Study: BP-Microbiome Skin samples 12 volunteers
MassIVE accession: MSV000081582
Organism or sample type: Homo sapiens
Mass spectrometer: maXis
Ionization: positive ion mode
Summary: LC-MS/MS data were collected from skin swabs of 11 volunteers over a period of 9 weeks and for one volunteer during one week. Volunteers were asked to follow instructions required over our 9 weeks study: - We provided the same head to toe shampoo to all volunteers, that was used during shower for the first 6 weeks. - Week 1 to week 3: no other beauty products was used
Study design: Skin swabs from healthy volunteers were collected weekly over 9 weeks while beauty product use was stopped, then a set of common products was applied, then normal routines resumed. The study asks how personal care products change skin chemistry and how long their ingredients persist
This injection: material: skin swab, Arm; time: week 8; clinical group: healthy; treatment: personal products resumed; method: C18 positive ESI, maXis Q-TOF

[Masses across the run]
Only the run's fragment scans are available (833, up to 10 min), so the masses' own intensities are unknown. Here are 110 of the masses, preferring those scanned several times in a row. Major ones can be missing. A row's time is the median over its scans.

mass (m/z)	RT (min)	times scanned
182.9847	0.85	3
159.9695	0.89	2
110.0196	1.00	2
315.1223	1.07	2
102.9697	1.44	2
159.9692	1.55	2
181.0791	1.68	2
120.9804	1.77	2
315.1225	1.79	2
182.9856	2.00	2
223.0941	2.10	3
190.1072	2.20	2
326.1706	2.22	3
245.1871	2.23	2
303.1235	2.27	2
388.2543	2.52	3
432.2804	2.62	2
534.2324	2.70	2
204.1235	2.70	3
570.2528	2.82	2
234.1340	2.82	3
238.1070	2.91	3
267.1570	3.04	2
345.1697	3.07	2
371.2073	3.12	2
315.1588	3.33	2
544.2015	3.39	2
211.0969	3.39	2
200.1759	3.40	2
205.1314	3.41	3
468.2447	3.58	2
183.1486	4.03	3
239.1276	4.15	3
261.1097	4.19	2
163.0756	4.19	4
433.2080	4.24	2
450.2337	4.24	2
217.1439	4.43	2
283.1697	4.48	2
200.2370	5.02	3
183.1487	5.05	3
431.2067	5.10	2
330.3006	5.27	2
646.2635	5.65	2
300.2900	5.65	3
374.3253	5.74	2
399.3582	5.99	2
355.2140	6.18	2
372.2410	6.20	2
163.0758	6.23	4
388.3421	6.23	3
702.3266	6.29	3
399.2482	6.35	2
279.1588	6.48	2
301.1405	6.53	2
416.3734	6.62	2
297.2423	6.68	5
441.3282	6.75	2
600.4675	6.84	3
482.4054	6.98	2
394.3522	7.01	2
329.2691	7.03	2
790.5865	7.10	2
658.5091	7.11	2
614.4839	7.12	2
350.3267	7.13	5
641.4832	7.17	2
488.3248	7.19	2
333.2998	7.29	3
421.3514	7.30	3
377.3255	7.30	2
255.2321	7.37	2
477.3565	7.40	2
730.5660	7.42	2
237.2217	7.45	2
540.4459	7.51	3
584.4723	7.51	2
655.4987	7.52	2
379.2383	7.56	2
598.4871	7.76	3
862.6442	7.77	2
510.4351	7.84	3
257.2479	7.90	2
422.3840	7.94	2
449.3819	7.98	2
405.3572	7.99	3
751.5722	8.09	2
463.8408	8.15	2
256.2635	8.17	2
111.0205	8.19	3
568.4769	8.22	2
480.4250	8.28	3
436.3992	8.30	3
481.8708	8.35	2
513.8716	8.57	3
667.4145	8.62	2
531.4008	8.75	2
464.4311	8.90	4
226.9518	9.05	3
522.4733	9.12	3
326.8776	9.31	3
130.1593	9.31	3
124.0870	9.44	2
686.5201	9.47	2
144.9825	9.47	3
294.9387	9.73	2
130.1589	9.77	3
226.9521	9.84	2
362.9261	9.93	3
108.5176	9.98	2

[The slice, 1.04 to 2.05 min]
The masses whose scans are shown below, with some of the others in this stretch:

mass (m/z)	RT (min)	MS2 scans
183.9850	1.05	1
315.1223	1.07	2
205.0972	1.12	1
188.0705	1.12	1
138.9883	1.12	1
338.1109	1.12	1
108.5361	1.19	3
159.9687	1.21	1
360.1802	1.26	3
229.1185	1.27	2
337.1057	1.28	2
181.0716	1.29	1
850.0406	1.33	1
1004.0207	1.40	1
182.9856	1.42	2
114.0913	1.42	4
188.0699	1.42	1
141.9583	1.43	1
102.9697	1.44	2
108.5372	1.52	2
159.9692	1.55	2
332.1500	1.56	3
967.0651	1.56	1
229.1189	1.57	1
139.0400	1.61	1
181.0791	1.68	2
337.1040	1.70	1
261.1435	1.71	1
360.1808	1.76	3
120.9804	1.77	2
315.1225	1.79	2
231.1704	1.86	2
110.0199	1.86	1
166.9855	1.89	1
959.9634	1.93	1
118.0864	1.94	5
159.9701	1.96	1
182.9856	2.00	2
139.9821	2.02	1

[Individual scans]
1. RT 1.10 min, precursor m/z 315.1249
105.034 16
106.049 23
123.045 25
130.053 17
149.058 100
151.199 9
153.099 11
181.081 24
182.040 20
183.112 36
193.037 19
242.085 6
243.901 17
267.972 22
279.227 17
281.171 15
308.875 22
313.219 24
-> Best ion formula, uncertain: C18H19O5+. This scan alone may not settle the call. Much of the strong signal is not assigned to this ion.

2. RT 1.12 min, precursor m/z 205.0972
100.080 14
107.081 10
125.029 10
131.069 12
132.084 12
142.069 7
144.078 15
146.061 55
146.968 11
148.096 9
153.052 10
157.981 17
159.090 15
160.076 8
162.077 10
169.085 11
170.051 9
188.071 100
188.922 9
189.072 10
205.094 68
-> Losses from the precursor: NH3 to 188.071, CH2O2 to 159.090. Formula candidates: C11H13N2O2+, score 0.98. Top candidate: [M+H]+ of C11H12N2O2. Under C11H13N2O2+: peaks explained: 188.071 C11H10NO2+, 160.076 C10H10NO+, 159.090 C10H11N2+, 146.061 C9H8NO+. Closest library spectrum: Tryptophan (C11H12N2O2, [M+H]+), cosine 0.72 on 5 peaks; too weak to name it.

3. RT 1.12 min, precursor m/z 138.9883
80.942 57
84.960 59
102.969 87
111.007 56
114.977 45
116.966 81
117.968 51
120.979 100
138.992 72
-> Reads as inorganic or metal-containing ion. This scan alone may not settle the call. Confidence 0.59.

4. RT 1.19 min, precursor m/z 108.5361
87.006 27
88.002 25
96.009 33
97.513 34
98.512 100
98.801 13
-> Reads as inorganic or metal-containing ion. This scan alone may not settle the call. Confidence 0.77.

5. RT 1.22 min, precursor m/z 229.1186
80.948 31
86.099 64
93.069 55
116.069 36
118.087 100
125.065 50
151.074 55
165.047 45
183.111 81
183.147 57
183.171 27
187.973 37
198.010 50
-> Best ion formula, uncertain: C10H17N2O4+. This scan alone may not settle the call.

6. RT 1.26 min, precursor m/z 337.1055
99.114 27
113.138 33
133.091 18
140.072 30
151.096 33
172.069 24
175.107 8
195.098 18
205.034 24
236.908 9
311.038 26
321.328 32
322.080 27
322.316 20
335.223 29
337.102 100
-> Best ion formula, uncertain: C18H18NaO5+. Another ion of the same compound would help confirm this. Much of the strong signal is not assigned to this ion.

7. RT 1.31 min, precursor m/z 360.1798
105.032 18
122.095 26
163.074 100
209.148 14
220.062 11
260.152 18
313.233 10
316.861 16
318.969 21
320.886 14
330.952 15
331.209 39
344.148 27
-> Best ion formula, uncertain: C20H26NO5+. This scan alone may not settle the call. Much of the strong signal is not assigned to this ion.

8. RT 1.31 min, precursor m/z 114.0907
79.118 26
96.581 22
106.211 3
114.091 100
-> Best ion formula, uncertain: C6H12NO+. This scan alone may not settle the call.

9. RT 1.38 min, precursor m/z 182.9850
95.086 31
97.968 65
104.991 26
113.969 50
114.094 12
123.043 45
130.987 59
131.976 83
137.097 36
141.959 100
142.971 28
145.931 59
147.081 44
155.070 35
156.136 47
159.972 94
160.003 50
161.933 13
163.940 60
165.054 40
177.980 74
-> Reads as inorganic or metal-containing ion. This scan alone may not settle the call. Confidence 0.78.

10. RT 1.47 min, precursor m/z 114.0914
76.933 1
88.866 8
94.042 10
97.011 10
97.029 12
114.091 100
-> Best ion formula, uncertain: C6H12NO+.

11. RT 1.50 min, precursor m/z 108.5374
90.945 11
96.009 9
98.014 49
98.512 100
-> Reads as inorganic or metal-containing ion. This scan alone may not settle the call. Confidence 0.68.

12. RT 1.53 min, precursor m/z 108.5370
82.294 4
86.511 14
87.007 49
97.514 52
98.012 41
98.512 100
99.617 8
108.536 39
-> Reads as inorganic or metal-containing ion. This scan alone may not settle the call. Confidence 0.74.

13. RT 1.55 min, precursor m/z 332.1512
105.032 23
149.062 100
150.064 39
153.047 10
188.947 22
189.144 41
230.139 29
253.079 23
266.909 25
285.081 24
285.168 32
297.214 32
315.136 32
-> Best ion formula, uncertain: C18H22NO5+. This scan alone may not settle the call. Much of the strong signal is not assigned to this ion.

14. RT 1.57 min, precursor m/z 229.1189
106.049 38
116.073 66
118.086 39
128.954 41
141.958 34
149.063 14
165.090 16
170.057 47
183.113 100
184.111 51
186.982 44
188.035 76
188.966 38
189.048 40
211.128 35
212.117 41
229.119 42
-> Ion formula C10H17N2O4+; adduct and structure open. This scan alone may not settle the call.

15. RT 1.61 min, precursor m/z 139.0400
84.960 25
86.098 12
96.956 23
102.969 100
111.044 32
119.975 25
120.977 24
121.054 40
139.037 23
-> Losses from the precursor: CO to 111.044. Formula: undetermined. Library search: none.

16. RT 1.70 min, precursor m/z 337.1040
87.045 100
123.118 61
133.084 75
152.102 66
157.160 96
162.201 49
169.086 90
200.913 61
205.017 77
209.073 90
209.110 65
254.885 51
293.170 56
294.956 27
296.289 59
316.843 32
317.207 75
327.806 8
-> By mass alone: 157.160 C10H21O+, 87.045 C4H7O2+. Formula: undetermined. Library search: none.

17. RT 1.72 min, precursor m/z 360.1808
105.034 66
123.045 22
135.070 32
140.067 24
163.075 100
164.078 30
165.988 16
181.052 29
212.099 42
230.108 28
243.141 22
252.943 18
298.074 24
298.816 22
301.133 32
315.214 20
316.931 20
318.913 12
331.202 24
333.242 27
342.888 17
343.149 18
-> Best ion formula, uncertain: C20H26NO5+. Much of the strong signal is not assigned to this ion.

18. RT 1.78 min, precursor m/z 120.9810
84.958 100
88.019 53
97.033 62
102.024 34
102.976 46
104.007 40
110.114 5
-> Reads as inorganic or metal-containing ion. This scan alone may not settle the call. Confidence 0.77.

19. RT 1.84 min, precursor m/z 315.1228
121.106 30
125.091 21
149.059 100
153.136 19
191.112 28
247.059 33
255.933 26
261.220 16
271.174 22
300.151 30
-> Best ion formula, uncertain: C18H19O5+. Much of the strong signal is not assigned to this ion.

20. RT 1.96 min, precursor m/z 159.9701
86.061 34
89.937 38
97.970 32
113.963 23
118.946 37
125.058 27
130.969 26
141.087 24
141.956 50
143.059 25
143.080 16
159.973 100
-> Reads as inorganic or metal-containing ion. This scan alone may not settle the call. Confidence 0.77.

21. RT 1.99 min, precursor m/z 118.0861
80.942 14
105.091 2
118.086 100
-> Best ion formula, uncertain: C5H12NO2+. This scan alone may not settle the call.

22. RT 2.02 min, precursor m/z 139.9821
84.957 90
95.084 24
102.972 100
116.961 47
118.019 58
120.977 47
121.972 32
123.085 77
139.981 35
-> Reads as inorganic or metal-containing ion. This scan alone may not settle the call. Confidence 0.73.

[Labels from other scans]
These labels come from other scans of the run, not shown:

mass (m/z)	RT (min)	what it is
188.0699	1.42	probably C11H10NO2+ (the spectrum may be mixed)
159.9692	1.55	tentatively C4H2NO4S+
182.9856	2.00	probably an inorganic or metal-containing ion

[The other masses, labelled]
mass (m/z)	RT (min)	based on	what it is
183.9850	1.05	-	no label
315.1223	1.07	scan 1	tentatively C18H19O5+ (the spectrum may be mixed)
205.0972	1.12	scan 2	no label
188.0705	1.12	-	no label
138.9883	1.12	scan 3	probably an inorganic or metal-containing ion
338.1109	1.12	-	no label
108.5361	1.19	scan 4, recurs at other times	probably an inorganic or metal-containing ion (perhaps background, or a peak's tail)
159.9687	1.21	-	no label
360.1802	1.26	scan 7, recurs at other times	tentatively C20H26NO5+ (the spectrum may be mixed) (perhaps background, or a peak's tail)
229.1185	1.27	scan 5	tentatively C10H17N2O4+
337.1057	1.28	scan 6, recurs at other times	tentatively C18H18NaO5+ (the spectrum may be mixed) (perhaps background, or a peak's tail)
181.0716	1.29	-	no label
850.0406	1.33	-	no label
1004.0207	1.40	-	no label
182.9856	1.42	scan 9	probably an inorganic or metal-containing ion
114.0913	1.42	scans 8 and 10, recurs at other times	tentatively C6H12NO+ (perhaps background, or a peak's tail)
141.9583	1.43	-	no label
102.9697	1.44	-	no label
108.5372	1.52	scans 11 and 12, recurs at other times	probably an inorganic or metal-containing ion (perhaps background, or a peak's tail)
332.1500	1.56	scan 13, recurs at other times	tentatively C18H22NO5+ (the spectrum may be mixed) (perhaps background, or a peak's tail)
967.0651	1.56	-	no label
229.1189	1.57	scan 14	probably C10H17N2O4+
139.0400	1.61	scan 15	no label
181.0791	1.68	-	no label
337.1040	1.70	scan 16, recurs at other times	no label (perhaps background, or a peak's tail)
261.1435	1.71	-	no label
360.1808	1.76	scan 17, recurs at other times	tentatively C20H26NO5+ (the spectrum may be mixed) (perhaps background, or a peak's tail)
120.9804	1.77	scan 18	probably an inorganic or metal-containing ion
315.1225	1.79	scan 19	tentatively C18H19O5+ (the spectrum may be mixed)
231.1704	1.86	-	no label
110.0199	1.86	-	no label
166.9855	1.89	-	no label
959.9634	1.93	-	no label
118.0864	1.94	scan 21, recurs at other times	tentatively C5H12NO2+ (perhaps background, or a peak's tail)
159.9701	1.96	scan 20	probably an inorganic or metal-containing ion
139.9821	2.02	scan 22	probably an inorganic or metal-containing ion